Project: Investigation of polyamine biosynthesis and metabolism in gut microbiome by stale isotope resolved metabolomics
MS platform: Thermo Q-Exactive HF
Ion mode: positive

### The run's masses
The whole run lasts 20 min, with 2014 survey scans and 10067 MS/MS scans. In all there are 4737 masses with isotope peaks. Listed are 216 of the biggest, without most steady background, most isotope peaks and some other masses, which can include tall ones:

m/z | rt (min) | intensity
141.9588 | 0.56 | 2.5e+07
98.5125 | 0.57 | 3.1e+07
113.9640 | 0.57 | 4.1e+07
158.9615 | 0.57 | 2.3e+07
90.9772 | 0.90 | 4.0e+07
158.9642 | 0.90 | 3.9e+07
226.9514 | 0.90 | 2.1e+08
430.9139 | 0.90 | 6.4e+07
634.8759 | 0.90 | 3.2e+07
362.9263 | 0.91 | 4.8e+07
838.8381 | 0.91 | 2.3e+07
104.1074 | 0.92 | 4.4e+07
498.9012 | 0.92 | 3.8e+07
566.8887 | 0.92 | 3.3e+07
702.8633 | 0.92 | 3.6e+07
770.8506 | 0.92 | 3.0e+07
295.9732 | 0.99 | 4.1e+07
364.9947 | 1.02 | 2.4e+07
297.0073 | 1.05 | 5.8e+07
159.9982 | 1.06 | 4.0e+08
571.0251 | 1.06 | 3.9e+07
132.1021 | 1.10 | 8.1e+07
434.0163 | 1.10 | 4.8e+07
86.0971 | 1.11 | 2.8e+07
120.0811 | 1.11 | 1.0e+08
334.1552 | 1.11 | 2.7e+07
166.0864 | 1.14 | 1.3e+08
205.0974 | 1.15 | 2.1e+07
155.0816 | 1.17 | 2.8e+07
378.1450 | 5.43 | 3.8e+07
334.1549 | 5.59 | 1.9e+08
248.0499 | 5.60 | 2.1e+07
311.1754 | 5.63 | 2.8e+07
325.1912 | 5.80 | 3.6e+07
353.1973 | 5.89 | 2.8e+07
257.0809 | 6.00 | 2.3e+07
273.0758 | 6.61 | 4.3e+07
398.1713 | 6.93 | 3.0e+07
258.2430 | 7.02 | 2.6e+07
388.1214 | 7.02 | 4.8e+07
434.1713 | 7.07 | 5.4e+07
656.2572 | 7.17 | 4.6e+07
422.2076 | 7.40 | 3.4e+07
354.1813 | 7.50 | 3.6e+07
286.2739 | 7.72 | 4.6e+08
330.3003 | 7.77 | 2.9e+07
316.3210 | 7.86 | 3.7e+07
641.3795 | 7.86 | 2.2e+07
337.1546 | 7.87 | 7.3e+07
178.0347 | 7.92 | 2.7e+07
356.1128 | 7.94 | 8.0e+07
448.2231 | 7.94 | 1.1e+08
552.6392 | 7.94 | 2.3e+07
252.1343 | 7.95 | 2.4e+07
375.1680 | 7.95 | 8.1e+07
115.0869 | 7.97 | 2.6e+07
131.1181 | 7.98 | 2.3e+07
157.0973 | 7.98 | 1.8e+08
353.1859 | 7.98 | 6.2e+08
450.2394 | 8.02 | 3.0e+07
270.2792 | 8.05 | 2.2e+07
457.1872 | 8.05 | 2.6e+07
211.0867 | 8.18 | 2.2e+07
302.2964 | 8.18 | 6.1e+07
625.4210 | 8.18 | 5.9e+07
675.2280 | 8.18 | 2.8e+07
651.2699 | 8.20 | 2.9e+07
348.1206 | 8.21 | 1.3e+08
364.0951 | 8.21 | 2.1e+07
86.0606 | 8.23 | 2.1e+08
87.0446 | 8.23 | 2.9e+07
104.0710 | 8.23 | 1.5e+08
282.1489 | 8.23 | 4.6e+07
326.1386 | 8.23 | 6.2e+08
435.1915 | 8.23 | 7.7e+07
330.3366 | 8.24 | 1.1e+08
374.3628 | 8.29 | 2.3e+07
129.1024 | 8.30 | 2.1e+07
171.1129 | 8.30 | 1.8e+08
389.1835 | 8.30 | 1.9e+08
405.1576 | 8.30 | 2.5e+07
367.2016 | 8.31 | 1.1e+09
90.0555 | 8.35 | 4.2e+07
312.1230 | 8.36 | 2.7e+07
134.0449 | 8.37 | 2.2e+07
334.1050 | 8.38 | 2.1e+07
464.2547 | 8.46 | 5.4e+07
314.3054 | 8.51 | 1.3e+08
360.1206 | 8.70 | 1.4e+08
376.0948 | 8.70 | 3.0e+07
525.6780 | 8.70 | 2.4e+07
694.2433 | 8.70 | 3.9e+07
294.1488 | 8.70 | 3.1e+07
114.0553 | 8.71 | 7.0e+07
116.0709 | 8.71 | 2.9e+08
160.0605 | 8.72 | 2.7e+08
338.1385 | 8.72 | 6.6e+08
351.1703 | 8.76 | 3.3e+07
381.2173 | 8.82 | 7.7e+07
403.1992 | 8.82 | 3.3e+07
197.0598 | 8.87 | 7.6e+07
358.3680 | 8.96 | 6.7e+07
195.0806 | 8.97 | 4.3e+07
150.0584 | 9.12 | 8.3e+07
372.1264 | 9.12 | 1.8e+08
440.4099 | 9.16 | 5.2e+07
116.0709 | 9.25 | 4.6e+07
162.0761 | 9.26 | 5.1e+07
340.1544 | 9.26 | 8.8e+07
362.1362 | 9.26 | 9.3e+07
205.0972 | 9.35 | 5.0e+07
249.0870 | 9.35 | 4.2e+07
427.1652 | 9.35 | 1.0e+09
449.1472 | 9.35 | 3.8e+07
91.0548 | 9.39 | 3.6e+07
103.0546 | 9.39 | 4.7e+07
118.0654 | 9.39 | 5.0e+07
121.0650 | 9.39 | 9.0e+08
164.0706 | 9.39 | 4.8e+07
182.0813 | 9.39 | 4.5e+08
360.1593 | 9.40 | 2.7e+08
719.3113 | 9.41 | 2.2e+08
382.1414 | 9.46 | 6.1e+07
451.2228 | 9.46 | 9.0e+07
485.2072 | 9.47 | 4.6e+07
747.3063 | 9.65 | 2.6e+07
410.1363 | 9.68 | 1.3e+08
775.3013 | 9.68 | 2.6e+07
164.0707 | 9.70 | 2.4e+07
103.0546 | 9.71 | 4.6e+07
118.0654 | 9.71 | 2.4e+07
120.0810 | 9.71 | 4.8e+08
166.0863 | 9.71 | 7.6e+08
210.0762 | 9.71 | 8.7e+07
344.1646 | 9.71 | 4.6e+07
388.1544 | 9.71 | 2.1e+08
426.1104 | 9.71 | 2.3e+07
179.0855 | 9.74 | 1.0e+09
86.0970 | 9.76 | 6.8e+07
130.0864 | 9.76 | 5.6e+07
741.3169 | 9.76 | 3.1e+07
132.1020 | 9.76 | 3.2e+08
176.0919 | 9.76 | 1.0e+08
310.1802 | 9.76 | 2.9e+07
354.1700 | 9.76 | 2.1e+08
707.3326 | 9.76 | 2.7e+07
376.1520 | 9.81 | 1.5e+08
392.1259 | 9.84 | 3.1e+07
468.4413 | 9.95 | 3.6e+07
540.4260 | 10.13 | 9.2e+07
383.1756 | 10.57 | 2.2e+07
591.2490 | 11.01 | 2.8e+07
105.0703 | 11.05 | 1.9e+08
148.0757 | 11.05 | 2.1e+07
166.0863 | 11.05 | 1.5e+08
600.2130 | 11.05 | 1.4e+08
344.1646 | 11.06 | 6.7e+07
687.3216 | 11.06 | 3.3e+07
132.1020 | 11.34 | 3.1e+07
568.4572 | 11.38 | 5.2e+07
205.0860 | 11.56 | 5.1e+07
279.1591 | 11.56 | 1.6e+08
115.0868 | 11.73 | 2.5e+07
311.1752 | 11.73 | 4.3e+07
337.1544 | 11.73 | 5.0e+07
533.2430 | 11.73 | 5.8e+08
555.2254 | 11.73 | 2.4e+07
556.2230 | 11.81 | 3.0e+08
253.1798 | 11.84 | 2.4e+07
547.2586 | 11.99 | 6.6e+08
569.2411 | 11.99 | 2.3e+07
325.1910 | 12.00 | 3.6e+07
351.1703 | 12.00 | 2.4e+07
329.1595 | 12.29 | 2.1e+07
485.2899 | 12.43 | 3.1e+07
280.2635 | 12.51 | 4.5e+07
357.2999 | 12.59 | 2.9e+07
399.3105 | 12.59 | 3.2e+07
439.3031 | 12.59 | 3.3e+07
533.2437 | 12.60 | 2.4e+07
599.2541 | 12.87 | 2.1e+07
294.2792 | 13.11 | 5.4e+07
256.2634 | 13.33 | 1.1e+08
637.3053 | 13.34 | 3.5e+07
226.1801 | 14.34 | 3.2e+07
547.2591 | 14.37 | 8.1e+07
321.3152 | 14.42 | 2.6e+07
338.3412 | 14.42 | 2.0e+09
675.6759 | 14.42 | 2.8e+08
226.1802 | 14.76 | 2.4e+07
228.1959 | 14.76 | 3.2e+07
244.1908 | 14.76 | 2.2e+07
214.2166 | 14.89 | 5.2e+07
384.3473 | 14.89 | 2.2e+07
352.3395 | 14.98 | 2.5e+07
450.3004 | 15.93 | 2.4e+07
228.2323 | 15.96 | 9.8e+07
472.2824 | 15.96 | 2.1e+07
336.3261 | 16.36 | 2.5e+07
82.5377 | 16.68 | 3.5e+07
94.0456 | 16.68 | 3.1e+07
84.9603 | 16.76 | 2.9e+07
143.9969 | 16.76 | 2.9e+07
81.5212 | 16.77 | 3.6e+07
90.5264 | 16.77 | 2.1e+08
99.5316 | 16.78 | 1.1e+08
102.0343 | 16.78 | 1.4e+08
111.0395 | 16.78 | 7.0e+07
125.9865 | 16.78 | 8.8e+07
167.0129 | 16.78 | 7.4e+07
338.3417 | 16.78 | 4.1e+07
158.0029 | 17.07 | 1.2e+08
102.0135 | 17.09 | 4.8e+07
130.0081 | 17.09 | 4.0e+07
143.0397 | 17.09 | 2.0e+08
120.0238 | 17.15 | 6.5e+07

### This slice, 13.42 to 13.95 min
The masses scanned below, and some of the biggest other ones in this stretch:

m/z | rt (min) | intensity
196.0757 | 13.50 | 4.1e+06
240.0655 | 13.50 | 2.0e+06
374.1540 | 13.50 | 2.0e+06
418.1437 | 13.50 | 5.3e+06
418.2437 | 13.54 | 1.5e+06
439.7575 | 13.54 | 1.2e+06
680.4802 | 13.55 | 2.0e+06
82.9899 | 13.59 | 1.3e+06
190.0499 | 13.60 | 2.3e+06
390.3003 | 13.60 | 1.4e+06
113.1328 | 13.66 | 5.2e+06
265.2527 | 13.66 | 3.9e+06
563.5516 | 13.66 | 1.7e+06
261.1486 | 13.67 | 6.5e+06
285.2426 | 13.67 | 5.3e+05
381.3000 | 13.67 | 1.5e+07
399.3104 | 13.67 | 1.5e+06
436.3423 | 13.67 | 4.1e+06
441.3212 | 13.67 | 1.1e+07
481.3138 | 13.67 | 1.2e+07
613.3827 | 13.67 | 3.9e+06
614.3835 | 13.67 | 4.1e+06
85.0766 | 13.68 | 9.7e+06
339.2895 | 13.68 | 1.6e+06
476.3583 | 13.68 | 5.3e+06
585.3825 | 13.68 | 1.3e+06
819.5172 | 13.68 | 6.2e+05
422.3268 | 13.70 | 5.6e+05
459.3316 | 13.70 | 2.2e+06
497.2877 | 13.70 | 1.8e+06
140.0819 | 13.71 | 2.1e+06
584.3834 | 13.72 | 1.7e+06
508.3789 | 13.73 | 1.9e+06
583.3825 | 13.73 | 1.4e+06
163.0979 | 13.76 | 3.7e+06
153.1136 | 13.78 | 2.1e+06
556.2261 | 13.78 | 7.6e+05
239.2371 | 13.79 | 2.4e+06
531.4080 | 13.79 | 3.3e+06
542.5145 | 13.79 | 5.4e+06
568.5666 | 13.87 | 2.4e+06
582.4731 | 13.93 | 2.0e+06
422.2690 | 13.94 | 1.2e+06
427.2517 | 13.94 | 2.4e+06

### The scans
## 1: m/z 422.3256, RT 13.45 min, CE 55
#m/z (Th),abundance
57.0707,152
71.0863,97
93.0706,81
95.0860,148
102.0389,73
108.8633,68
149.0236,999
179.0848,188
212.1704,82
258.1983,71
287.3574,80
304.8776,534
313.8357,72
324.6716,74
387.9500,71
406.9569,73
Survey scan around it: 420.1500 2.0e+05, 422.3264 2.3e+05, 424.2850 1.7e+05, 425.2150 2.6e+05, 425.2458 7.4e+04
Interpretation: Ion formula C25H44NO4+; adduct and structure open. This scan alone may not settle the call. (p = 0.94).
Fragment ions:
149.0236 C8H5O3+
95.0860 C7H11+
93.0706 C7H9+
71.0863 C5H11+
57.0707 C4H9+

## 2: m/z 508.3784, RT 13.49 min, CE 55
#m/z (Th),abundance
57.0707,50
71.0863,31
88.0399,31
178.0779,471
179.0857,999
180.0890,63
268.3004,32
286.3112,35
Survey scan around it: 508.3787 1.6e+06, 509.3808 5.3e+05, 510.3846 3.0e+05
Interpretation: Ion formula probably C33H50NO3+. (p = 0.78).
Fragment ions:
179.0857 C14H11+
178.0779 C14H10+•
57.0707 C4H9+

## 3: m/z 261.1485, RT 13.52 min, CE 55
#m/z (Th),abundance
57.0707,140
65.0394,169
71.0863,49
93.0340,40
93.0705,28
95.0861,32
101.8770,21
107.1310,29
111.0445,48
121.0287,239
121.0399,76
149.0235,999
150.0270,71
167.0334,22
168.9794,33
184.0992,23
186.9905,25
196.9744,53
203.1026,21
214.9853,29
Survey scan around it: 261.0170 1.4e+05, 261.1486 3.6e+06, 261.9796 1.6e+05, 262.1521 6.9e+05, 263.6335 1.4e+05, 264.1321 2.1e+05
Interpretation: [M+H-H2O]+ of C16H22O4; best candidate, uncertain: MEHP, CCCCC(CC)COC(=O)c1ccccc1C(=O)O. (p = 0.63). Class: Benzene and substituted derivatives.
Fragment ions:
149.0235 C8H5O3+
121.0287 C7H5O2+
111.0445 C6H7O2+
93.0340 C6H5O+
71.0863 C5H11+
65.0394 C5H5+
57.0707 C4H9+
Candidates for C16H22O4 [M+H-H2O]+, with the chance of each:
MEHP, CCCCC(CC)COC(=O)c1ccccc1C(=O)O: 63%
Octyl hydrogen phthalate, CCCCCCCCOC(=O)c1ccccc1C(=O)O: 9%
something else: 28%

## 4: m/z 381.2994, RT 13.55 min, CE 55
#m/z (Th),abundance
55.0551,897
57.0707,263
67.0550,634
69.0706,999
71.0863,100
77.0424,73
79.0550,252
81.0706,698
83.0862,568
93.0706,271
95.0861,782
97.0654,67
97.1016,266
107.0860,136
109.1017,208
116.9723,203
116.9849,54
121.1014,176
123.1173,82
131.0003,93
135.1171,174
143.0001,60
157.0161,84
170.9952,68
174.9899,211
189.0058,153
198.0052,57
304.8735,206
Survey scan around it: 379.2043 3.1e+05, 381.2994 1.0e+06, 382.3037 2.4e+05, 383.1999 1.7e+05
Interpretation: Ion formula probably C23H41O4+.
Fragment ions:
135.1171 C10H15+
123.1173 C9H15+
121.1014 C9H13+
109.1017 C8H13+
107.0860 C8H11+
97.1016 C7H13+
97.0654 C6H9O+
95.0861 C7H11+
93.0706 C7H9+
83.0862 C6H11+
81.0706 C6H9+
79.0550 C6H7+
71.0863 C5H11+
69.0706 C5H9+
67.0550 C5H7+
57.0707 C4H9+
55.0551 C4H7+

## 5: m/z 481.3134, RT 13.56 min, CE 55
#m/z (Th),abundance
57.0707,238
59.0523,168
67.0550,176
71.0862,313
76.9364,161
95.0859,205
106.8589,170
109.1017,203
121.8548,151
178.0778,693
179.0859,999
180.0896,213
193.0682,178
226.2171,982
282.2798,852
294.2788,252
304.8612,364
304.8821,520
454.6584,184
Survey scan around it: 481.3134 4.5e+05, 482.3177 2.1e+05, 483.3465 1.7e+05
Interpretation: Ion formula C25H46NaO7+; adduct and structure open. Another ion of the same compound would help confirm this. Much of the strong signal is not assigned to this ion.

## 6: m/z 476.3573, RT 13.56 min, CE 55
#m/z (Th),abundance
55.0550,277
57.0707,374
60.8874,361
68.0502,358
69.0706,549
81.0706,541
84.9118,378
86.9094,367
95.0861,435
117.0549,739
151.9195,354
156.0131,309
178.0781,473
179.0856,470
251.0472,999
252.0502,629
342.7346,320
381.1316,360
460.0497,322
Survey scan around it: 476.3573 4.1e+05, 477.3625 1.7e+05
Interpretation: Appears at about the same time as scan 5, and together they fit one molecule, C25H46O7, as [M+Na]+ there and [M+NH4]+ here. So this ion is probably C25H50NO7+.

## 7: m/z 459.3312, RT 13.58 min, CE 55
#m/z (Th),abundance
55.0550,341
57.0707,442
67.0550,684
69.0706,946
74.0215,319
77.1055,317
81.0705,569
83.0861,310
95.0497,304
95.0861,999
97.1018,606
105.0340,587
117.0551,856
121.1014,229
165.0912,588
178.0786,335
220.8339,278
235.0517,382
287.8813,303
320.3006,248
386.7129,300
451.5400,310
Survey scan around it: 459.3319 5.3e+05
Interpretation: Elutes with scan 5, and together they fit one molecule, C25H46O7, as [M+Na]+ there and [M+H]+ here. That would make the ion C25H47O7+.
Fragment ions:
178.0786 C14H10+•
165.0912 C10H13O2+
121.1014 C9H13+
117.0551 C5H9O3+
105.0340 C7H5O+
97.1018 C7H13+
95.0861 C7H11+
95.0497 C6H7O+
83.0861 C6H11+
81.0705 C6H9+
69.0706 C5H9+
67.0550 C5H7+
57.0707 C4H9+
55.0550 C4H7+

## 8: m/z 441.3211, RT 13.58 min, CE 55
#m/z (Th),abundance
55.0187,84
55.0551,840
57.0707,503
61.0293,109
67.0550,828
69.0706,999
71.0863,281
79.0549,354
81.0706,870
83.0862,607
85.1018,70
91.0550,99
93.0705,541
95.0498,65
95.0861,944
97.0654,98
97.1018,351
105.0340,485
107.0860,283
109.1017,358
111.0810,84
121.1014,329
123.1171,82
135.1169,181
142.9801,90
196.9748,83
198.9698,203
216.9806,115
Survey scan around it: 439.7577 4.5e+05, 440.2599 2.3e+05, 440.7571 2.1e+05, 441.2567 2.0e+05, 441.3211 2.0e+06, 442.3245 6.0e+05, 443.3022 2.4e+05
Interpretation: Likely formula C25H44O6 ([M+H]+, ion C25H45O6+). (p = 0.83).
Fragment ions:
135.1169 C10H15+
123.1171 C9H15+
121.1014 C9H13+
111.0810 C7H11O+
109.1017 C8H13+
107.0860 C8H11+
105.0340 C7H5O+
97.1018 C7H13+
97.0654 C6H9O+
95.0861 C7H11+
95.0498 C6H7O+
93.0705 C7H9+
91.0550 C7H7+
85.1018 C6H13+
83.0862 C6H11+
81.0706 C6H9+
79.0549 C6H7+
71.0863 C5H11+
69.0706 C5H9+
67.0550 C5H7+
61.0293 C2H5O2+
57.0707 C4H9+
55.0551 C4H7+
55.0187 C3H3O+

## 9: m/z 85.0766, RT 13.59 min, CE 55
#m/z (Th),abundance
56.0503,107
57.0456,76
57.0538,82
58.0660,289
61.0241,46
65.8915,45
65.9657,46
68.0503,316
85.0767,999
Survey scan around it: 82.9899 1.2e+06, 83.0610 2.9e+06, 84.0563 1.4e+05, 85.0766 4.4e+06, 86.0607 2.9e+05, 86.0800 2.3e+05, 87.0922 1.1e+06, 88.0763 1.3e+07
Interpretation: Likely formula C4H8N2 ([M+H]+, ion C4H9N2+). (p = 0.84).
Fragment ions:
85.0767 C4H9N2+ (precursor)
68.0503 C4H6N+
58.0660 C3H8N+
57.0456 C2H5N2+
56.0503 C3H6N+

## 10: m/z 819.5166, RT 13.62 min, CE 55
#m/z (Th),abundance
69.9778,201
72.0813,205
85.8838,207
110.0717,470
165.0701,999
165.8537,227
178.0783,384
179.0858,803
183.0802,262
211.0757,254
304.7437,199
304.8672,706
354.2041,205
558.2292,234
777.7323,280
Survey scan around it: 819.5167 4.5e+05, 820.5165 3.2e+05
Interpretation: Small ions: 110.0717 C5H8N3+, 72.0813 C4H10N+. Commonly read as 110.0717 (histidine immonium), though other structures fit.

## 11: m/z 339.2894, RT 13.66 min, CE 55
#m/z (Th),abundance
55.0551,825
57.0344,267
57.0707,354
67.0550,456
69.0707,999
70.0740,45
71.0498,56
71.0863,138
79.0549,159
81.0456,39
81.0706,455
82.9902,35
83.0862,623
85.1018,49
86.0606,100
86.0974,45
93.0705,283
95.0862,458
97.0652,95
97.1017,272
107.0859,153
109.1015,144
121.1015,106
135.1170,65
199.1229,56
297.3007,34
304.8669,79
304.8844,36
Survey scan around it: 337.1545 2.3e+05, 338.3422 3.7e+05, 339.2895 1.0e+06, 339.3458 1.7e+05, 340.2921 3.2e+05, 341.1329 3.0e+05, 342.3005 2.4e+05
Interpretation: Ion formula C21H39O3+; adduct and structure open. (p = 1.00). Class: Glycerolipids.
Fragment ions:
135.1170 C10H15+
121.1015 C9H13+
109.1015 C8H13+
107.0859 C8H11+
97.1017 C7H13+
97.0652 C6H9O+
95.0862 C7H11+
93.0705 C7H9+
85.1018 C6H13+
83.0862 C6H11+
81.0706 C6H9+
79.0549 C6H7+
71.0863 C5H11+
71.0498 C4H7O+
69.0707 C5H9+
67.0550 C5H7+
57.0707 C4H9+
57.0344 C3H5O+
55.0551 C4H7+

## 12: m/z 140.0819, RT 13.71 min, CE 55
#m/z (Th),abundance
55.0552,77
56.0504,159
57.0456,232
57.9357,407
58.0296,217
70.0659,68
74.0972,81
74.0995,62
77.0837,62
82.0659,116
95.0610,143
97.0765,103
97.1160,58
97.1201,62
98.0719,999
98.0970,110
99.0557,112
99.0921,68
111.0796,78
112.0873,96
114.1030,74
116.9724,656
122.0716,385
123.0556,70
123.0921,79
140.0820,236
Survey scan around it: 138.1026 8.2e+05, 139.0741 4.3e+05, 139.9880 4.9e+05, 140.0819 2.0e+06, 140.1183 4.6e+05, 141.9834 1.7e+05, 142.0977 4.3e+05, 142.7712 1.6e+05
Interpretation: Likely formula C6H9N3O ([M+H]+, ion C6H10N3O+). (p = 0.96). Class: Organonitrogen compounds.
Fragment ions:
140.0820 C6H10N3O+ (precursor)
123.0556 C6H7N2O+
122.0716 C6H8N3+
112.0873 C5H10N3+
99.0557 C4H7N2O+
98.0719 C4H8N3+
97.0765 C5H9N2+
95.0610 C5H7N2+
82.0659 C5H8N+
70.0659 C4H8N+
58.0296 C2H4NO+
57.0456 C2H5N2+
56.0504 C3H6N+
55.0552 C4H7+

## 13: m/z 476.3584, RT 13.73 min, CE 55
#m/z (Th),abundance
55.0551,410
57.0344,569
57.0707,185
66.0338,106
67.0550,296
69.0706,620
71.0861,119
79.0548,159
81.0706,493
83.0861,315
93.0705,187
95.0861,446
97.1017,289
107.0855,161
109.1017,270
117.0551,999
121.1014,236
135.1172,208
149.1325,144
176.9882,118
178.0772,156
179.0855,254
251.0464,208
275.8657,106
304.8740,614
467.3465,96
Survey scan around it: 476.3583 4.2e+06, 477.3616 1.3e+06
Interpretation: Appears at about the same time as scan 5, and together they fit one molecule, C25H46O7, as [M+Na]+ there and [M+NH4]+ here. That would make the ion C25H50NO7+.
Fragment ions:
179.0855 C14H11+
149.1325 C11H17+
135.1172 C10H15+
121.1014 C9H13+
117.0551 C5H9O3+
109.1017 C8H13+
107.0855 C8H11+
97.1017 C7H13+
95.0861 C7H11+
93.0705 C7H9+
83.0861 C6H11+
81.0706 C6H9+
79.0548 C6H7+
71.0861 C5H11+
69.0706 C5H9+
67.0550 C5H7+
57.0707 C4H9+
57.0344 C3H5O+
55.0551 C4H7+

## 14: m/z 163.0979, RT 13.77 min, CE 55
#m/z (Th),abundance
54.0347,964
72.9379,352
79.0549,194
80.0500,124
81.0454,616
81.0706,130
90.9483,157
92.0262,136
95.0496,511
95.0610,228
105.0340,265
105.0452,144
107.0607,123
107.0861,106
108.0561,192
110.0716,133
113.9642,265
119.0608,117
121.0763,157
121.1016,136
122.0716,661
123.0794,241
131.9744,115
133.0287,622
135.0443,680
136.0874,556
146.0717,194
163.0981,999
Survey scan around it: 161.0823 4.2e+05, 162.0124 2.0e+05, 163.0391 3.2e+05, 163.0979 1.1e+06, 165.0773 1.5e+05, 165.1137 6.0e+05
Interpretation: Ion formula C8H11N4+; adduct and structure open. (p = 0.99).
Fragment ions:
163.0981 C8H11N4+ (precursor)
146.0717 C8H8N3+
136.0874 C7H10N3+
123.0794 C6H9N3+•
122.0716 C6H8N3+
121.0763 C7H9N2+
119.0608 C7H7N2+
110.0716 C5H8N3+
108.0561 C5H6N3+
107.0607 C6H7N2+
105.0452 C6H5N2+
95.0610 C5H7N2+
81.0706 C6H9+
81.0454 C4H5N2+
80.0500 C5H6N+
79.0549 C6H7+
54.0347 C3H4N+

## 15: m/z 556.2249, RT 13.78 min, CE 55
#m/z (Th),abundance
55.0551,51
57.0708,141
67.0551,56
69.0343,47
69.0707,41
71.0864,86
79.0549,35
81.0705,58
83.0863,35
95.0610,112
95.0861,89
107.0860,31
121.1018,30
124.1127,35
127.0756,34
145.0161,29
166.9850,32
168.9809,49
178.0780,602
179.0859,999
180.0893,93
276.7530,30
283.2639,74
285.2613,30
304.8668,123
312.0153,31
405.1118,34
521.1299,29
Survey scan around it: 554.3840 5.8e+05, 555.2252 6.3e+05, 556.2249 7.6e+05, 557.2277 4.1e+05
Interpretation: Small ions: 95.0861 C7H11+, 95.0610 C5H7N2+, 81.0705 C6H9+, 71.0864 C5H11+, 67.0551 C5H7+.

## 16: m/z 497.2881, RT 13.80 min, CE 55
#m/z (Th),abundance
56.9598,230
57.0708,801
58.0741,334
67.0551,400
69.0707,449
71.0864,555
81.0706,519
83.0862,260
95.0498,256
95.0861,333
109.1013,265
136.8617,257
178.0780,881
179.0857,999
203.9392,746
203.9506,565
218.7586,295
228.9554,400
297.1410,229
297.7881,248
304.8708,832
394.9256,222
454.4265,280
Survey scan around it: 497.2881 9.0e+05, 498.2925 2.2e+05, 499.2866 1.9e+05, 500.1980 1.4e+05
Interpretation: Elutes with scan 13, and together they fit one molecule, C25H46O7, as [M+NH4]+ there and [M+K]+ here. So this ion is probably C25H46KO7+.
Fragment ions:
179.0857 C14H11+
178.0780 C14H10+•
109.1013 C8H13+
95.0861 C7H11+
95.0498 C6H7O+
83.0862 C6H11+
81.0706 C6H9+
71.0864 C5H11+
69.0707 C5H9+
67.0551 C5H7+
57.0708 C4H9+

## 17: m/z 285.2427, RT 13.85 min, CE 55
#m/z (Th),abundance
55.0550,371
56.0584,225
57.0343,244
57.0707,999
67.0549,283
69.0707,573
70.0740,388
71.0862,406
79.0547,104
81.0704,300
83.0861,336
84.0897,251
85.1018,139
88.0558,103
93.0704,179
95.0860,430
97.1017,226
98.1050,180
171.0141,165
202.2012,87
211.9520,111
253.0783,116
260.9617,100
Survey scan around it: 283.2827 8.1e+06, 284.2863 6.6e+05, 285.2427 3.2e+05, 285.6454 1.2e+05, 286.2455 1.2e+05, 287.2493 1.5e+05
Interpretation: Ion formula C17H33O3+; adduct and structure open. (p = 1.00).
Fragment ions:
97.1017 C7H13+
95.0860 C7H11+
93.0704 C7H9+
85.1018 C6H13+
83.0861 C6H11+
81.0704 C6H9+
79.0547 C6H7+
71.0862 C5H11+
69.0707 C5H9+
67.0549 C5H7+
57.0707 C4H9+
57.0343 C3H5O+
55.0550 C4H7+

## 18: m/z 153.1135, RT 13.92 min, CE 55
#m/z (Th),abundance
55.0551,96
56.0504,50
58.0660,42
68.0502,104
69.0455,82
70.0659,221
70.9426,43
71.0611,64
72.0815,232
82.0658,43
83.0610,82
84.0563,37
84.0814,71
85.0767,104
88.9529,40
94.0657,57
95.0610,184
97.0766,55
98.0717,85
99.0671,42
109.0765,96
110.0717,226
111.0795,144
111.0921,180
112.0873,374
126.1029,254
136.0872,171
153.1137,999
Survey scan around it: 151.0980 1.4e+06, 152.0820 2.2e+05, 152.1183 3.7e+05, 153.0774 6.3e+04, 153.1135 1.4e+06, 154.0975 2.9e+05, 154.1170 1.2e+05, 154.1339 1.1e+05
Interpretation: Ion formula C7H13N4+; adduct and structure open. (p = 0.99).
Fragment ions:
153.1137 C7H13N4+ (precursor)
136.0872 C7H10N3+
126.1029 C6H12N3+
112.0873 C5H10N3+
111.0921 C6H11N2+
110.0717 C5H8N3+
109.0765 C6H9N2+
98.0717 C4H8N3+
97.0766 C5H9N2+
95.0610 C5H7N2+
94.0657 C6H8N+
85.0767 C4H9N2+
84.0814 C5H10N+
84.0563 C3H6N3+
83.0610 C4H7N2+
82.0658 C5H8N+
72.0815 C4H10N+
71.0611 C3H7N2+
70.0659 C4H8N+
69.0455 C3H5N2+
68.0502 C4H6N+
58.0660 C3H8N+
56.0504 C3H6N+
55.0551 C4H7+

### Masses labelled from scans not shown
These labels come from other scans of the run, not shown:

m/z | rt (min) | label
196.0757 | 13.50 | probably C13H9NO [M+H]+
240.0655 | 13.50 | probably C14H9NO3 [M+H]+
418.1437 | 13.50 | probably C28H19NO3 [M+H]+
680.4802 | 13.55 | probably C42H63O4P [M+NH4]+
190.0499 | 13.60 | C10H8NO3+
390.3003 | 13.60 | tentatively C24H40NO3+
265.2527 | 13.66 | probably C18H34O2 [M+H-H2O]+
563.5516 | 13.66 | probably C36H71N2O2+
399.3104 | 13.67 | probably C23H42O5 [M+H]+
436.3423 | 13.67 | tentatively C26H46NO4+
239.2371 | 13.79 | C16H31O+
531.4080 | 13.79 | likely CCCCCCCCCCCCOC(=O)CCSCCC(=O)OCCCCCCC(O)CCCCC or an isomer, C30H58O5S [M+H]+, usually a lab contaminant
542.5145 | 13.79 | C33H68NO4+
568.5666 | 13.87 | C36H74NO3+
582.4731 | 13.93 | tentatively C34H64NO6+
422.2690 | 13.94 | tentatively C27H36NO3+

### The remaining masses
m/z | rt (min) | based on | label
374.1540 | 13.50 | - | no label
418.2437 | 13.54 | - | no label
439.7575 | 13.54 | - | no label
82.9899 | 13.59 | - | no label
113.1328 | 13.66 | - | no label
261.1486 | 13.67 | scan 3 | tentatively MEHP, C16H22O4 [M+H-H2O]+, usually a lab contaminant
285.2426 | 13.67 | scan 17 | C17H33O3+
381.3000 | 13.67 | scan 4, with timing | probably [M+H-H2O]+ of the molecule that gives 399.3104 (C23H42O5)
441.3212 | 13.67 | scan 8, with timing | probably [M+H-H2O]+ of the molecule that gives 476.3583 (C25H46O7)
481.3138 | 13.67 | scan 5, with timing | probably [M+Na]+ of the molecule that gives 476.3583 (C25H46O7)
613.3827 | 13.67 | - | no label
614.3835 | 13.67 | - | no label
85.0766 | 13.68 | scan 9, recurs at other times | probably C4H8N2 [M+H]+ (perhaps background, or a peak's tail)
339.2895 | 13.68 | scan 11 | C21H39O3+
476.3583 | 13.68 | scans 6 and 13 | probably C25H46O7 [M+NH4]+
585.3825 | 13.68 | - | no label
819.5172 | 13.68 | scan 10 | no label
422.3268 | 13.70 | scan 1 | probably C25H44NO4+
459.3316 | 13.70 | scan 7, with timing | probably [M+H]+ of the molecule that gives 476.3583 (C25H46O7)
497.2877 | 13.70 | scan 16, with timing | probably [M+K]+ of the molecule that gives 476.3583 (C25H46O7)
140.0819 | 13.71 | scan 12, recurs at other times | probably C6H9N3O [M+H]+ (perhaps background, or a peak's tail)
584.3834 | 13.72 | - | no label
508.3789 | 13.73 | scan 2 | tentatively C33H50NO3+
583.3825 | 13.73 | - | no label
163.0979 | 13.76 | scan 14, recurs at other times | C8H11N4+ (perhaps background, or a peak's tail)
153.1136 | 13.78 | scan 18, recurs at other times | C7H13N4+ (perhaps background, or a peak's tail)
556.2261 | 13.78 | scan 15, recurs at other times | no label (perhaps background, or a peak's tail)
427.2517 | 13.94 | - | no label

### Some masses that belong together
- At 13.67 min, 2 masses probably come from one molecule, C23H42O5: 399.3104 [M+H]+ and 381.3000 [M+H-H2O]+.
- At 13.68 min, 5 masses probably come from one molecule, C25H46O7: 476.3583 [M+NH4]+, 459.3316 [M+H]+, 481.3138 [M+Na]+, 497.2877 [M+K]+ and 441.3212 [M+H-H2O]+.